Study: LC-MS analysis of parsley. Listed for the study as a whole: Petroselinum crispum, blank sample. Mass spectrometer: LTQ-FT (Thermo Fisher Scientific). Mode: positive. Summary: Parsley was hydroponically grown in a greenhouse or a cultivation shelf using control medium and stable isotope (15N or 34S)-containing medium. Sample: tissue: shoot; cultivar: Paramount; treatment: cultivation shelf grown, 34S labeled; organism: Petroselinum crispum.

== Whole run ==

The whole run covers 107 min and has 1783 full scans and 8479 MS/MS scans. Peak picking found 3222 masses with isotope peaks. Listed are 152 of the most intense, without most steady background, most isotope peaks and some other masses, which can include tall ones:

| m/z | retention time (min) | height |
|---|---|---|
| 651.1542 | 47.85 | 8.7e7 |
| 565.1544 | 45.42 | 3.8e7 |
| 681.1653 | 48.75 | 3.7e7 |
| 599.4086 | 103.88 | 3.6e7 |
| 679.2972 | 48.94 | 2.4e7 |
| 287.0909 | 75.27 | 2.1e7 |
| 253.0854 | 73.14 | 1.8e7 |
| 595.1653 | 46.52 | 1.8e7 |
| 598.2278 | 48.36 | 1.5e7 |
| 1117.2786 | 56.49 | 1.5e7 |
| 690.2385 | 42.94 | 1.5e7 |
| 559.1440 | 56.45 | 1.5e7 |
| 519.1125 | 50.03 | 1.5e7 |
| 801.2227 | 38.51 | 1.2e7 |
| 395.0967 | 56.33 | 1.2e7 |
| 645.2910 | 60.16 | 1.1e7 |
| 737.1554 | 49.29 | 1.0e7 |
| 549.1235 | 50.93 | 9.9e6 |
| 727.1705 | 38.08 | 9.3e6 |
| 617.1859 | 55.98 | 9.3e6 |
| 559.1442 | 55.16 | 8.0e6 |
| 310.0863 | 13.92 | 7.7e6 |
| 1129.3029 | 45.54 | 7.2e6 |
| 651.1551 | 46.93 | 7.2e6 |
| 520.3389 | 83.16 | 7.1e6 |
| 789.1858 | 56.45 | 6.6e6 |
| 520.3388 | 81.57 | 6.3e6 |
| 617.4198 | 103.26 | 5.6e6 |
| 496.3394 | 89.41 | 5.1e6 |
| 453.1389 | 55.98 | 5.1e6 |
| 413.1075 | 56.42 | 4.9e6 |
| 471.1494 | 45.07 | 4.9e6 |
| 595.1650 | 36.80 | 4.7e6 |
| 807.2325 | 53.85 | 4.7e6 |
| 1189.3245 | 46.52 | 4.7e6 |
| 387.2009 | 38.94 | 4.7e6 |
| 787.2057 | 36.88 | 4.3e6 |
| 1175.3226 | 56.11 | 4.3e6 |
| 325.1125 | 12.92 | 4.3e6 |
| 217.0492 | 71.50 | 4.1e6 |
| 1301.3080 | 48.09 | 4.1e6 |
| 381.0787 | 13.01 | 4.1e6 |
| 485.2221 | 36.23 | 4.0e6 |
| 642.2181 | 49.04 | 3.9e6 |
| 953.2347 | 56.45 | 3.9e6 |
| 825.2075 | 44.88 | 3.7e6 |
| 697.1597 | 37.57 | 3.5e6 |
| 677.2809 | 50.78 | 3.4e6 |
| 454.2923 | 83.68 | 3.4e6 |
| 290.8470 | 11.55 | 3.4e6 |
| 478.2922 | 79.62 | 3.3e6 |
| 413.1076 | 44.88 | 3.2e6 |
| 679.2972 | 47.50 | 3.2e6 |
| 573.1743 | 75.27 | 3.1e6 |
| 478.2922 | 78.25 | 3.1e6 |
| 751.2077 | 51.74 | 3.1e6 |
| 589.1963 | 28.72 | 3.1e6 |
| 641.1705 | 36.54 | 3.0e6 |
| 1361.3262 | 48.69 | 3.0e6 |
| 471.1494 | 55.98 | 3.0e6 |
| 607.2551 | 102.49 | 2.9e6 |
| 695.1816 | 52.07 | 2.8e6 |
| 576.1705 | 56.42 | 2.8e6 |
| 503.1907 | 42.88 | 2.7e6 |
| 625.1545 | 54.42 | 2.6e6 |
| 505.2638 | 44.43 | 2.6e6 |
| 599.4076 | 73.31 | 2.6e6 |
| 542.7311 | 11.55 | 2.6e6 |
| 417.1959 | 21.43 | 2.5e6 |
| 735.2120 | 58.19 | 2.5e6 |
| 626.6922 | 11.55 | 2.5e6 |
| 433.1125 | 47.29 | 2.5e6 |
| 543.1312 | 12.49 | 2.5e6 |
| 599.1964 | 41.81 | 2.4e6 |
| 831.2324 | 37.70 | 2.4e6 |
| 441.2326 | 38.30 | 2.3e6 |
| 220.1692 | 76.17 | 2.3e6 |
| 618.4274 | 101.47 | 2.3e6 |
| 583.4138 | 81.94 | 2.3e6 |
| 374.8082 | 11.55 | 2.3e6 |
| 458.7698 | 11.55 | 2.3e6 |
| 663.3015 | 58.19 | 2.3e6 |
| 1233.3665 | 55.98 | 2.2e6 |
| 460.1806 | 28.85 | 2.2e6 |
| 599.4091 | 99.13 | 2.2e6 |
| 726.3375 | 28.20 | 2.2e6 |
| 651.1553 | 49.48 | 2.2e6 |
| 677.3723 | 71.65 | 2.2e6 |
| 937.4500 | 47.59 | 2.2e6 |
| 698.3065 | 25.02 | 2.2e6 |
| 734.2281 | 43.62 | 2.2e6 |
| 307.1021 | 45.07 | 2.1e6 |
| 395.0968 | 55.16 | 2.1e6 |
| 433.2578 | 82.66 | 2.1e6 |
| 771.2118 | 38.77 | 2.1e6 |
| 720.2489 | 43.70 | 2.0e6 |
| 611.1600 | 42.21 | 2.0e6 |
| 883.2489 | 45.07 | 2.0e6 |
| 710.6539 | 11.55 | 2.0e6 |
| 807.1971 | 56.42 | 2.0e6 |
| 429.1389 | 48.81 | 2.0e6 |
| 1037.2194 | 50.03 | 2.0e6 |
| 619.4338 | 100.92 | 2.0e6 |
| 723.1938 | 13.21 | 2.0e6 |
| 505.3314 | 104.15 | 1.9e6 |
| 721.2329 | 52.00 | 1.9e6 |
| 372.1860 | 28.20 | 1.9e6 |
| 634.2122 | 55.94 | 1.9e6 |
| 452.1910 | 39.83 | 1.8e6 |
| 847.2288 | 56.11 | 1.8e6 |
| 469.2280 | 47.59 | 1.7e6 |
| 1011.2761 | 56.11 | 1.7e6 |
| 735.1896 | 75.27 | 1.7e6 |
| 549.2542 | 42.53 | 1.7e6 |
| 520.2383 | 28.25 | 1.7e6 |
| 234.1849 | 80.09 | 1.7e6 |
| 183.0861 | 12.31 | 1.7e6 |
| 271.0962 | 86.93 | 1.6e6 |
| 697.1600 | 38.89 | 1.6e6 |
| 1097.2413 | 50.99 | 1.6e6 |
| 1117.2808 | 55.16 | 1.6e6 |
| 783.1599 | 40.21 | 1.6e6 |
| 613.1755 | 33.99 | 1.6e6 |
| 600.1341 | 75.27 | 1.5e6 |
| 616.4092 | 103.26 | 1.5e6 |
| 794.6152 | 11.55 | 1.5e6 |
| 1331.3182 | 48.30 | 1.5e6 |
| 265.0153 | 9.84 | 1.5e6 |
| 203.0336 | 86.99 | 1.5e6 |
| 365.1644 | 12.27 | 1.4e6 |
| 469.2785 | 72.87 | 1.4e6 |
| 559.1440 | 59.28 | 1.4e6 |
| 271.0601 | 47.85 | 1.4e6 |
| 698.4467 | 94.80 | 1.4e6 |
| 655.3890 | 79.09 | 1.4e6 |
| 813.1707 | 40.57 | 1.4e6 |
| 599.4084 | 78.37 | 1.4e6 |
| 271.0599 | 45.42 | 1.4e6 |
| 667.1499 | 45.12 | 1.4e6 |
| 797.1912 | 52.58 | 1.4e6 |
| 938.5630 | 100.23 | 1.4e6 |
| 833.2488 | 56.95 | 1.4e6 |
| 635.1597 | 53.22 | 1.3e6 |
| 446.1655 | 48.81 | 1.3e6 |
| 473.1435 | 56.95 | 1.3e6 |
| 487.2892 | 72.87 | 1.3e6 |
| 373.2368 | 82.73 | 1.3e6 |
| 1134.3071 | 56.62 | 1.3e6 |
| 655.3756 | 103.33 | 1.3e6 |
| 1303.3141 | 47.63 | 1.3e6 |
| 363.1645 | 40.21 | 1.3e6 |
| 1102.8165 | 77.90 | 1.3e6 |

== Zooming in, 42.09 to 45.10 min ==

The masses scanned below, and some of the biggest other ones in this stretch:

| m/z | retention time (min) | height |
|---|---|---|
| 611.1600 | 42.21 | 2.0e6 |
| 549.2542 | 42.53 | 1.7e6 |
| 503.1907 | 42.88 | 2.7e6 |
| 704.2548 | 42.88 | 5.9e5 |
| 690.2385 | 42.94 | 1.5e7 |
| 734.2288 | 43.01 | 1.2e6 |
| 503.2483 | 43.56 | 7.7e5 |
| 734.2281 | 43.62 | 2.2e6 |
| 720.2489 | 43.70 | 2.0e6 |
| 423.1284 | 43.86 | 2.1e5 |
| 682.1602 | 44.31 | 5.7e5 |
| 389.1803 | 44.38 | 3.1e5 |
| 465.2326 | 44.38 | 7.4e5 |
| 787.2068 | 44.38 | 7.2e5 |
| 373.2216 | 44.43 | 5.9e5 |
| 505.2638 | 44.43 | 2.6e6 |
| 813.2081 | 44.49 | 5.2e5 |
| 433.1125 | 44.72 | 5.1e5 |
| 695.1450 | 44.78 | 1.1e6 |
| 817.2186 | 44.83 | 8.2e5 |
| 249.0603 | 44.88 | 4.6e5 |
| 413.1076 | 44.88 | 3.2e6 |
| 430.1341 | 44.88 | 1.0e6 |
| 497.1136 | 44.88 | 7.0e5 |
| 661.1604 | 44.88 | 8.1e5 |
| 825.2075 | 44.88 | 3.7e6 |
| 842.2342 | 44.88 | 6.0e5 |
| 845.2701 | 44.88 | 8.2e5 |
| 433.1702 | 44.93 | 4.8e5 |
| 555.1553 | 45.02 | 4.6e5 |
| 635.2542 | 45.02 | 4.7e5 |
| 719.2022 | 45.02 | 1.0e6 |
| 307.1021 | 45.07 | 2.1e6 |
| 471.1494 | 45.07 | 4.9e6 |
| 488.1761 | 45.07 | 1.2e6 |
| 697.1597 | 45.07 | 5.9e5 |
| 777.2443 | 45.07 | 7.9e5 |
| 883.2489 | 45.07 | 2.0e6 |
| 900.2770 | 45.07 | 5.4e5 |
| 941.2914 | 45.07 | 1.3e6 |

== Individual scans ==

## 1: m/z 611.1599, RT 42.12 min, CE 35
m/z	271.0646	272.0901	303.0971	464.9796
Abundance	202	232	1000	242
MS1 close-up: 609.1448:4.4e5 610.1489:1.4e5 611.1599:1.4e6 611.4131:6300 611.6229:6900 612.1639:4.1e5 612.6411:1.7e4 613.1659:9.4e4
Ion formula probably C27H31O16+. A better scan would help confirm this. Some main peaks are unassigned, so the spectrum may be mixed.

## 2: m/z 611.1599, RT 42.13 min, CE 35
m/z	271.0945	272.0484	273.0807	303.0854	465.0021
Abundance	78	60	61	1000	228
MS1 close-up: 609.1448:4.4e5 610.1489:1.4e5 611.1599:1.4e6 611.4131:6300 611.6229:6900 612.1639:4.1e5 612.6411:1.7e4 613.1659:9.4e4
Ion formula probably C27H31O16+. A better scan would help confirm this. Estimated probability 0.89.
Peak formulas, by exact mass: 303.0854 C16H15O6+; 273.0807 C8H17O10+

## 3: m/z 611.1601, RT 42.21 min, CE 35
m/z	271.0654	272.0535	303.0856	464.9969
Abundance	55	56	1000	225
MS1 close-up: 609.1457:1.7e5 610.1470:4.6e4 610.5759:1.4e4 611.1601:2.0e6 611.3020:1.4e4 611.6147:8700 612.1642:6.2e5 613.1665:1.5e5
Composition C27H31O16+; not identified further. Estimated probability 0.95.
Peak formulas, by exact mass: 303.0856 C16H15O6+; 271.0654 C8H15O10+

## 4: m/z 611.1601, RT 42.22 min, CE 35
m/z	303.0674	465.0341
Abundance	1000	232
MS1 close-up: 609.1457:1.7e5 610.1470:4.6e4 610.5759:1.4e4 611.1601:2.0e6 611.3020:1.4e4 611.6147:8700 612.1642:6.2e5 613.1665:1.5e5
Composition C27H31O16+; not identified further. A better scan would help confirm this.

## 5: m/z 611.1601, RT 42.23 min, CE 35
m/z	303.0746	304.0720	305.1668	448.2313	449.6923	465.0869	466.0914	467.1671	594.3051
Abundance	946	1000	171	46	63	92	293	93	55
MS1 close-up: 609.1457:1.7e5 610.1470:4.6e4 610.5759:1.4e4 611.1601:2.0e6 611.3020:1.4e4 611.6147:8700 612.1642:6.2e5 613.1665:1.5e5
Composition C27H31O16+; not identified further. A better scan would help confirm this. Estimated probability 0.93.
Peak formulas, by exact mass: 466.0914 C24H18O10+•; 465.0869 C17H21O15+; 304.0720 C19H12O4+•

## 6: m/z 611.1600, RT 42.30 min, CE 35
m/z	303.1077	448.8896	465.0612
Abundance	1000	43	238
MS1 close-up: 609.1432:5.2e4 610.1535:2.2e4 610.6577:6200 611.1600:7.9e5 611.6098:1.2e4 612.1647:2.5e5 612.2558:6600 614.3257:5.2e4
Composition C27H31O16+; not identified further. Estimated probability 0.91.
Peak formulas, by exact mass: 303.1077 C13H19O8+

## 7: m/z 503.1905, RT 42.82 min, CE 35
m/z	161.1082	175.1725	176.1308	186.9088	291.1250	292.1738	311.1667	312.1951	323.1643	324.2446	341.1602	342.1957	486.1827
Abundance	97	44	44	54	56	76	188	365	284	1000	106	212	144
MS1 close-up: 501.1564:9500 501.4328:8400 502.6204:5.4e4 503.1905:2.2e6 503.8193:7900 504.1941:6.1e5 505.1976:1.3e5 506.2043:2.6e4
Unassigned.

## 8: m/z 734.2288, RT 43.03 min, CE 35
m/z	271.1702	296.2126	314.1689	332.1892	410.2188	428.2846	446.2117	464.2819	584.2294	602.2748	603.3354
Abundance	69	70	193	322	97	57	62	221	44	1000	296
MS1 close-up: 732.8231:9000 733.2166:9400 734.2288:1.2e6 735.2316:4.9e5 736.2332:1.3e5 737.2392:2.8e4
Tentative formulas, best first: C35H44NO12S2+ 0.13.

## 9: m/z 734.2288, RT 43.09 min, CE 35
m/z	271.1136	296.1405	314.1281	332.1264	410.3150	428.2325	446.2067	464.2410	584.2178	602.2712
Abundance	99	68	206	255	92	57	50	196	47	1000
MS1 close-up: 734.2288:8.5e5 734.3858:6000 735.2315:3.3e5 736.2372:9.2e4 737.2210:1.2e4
Tentative formulas, best first: C26H46N3O17P2+ 0.58. If right, neutral C26H45N3O17P2, [M+H]+. If C26H46N3O17P2+: fragment formulas: 602.2712 C23H45N3O13P+, 332.1264 C14H23NO6P+.

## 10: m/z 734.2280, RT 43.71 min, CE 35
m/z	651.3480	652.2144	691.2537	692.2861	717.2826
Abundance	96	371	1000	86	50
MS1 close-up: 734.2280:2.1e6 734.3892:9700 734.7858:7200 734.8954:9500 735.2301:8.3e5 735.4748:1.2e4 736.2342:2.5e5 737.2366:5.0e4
Tentative formulas, best first: C26H46N3O17P2+ 0.09.

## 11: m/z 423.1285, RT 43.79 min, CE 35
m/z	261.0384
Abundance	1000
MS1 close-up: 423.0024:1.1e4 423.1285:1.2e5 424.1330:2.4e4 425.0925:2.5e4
Tentative formulas, best first: C20H23O10+ 0.81. If right, neutral C20H22O10, [M+H]+.

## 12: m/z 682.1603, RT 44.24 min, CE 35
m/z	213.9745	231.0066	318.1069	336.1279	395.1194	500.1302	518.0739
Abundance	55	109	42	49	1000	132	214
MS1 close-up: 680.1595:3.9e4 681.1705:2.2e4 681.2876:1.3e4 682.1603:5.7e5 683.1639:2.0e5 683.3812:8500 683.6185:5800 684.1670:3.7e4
Tentative formulas, best first: C21H38N3O18P2+ 0.35.

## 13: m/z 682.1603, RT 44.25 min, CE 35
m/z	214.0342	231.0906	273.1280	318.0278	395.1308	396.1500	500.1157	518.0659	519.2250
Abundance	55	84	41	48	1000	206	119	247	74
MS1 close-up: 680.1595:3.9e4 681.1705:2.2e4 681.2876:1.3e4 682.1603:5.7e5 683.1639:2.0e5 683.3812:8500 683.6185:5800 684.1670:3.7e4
Tentative formulas, best first: C21H38N3O18P2+ 0.40.

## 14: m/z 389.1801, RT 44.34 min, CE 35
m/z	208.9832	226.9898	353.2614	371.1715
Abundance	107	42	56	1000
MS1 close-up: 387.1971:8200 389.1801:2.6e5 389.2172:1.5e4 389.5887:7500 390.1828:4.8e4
Tentative formulas, best first: C18H29O9+ 0.88. If right, neutral C18H28O9, [M+H]+.

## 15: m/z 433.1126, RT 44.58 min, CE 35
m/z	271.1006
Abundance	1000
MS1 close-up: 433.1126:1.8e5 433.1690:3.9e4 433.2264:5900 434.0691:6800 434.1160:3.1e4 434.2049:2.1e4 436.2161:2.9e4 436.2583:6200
Ion formula probably C21H21O10+. A better scan would help confirm this.

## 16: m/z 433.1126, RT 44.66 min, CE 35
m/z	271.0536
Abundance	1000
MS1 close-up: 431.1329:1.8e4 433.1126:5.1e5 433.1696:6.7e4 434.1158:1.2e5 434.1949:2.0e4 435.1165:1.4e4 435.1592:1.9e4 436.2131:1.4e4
Ion formula probably C21H21O10+. A better scan would help confirm this. Some main peaks are unassigned, so the spectrum may be mixed.

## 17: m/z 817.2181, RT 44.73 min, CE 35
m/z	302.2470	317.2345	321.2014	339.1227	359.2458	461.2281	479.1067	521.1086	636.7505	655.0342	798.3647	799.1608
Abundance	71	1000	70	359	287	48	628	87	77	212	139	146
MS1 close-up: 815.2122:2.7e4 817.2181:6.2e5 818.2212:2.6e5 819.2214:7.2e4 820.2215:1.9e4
Ion formula probably C38H41O20+. A better scan would help confirm this.

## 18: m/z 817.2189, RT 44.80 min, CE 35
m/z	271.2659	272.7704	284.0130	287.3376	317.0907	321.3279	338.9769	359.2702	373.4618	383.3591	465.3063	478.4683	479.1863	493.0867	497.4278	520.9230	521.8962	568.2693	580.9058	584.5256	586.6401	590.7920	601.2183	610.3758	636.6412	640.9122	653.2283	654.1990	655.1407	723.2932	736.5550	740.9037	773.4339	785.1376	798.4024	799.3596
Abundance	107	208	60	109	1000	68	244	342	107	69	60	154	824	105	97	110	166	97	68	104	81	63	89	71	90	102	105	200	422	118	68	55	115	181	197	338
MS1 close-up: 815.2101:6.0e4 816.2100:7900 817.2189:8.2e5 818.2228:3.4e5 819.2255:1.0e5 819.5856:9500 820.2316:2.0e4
Ion formula probably C38H41O20+. A better scan would help confirm this. Some main peaks are unassigned, so the spectrum may be mixed.

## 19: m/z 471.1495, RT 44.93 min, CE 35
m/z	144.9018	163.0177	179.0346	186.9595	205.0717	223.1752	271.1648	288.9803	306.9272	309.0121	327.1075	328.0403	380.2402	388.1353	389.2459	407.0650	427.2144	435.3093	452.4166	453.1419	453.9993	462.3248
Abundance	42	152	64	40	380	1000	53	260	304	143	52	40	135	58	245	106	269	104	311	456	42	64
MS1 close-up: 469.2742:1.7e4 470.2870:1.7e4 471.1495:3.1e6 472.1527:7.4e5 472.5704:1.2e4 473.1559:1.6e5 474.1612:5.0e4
Ion formula probably C21H27O12+. Some main peaks are unassigned, so the spectrum may be mixed.

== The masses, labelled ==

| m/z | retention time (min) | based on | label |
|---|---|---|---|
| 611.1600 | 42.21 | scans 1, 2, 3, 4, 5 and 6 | tentatively C27H31O16+ (the spectrum may be mixed) |
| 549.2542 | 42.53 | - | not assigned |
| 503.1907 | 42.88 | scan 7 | not assigned |
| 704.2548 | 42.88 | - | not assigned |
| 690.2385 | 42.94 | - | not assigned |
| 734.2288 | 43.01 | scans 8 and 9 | not assigned |
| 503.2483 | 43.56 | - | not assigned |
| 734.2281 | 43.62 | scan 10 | not assigned |
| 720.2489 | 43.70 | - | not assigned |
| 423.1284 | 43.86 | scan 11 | not assigned |
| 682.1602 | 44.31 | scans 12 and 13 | not assigned |
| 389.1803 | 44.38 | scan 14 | not assigned |
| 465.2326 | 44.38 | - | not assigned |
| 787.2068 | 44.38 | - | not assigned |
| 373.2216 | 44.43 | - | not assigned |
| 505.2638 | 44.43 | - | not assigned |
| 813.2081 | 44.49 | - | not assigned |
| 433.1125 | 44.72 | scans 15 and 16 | tentatively C21H21O10+ |
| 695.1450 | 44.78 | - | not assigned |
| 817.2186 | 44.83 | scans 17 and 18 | tentatively C38H41O20+ |
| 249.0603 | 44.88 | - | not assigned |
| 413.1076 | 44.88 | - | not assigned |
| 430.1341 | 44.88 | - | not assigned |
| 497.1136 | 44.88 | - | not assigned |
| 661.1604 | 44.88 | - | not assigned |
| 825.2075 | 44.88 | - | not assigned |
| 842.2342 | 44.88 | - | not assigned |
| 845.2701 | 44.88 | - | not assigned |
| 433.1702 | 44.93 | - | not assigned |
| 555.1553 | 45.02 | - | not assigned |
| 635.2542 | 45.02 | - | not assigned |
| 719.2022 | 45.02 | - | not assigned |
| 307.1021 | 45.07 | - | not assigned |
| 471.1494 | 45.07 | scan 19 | tentatively C21H27O12+ (the spectrum may be mixed), which with 488.1761 and 941.2914 fits [M+H]+ of C21H26O12 |
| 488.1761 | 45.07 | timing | probably [M+NH4]+ of the molecule that gives 471.1494 (tentatively C21H26O12) |
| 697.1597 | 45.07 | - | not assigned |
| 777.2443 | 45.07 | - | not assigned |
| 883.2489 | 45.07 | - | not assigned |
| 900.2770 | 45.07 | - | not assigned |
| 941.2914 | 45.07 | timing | probably [2M+H]+ of the molecule that gives 471.1494 (tentatively C21H26O12) |

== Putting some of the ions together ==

- At 45.07 min, 3 masses probably come from one molecule, C21H26O12: 471.1494 [M+H]+, 488.1761 [M+NH4]+ and 941.2914 [2M+H]+.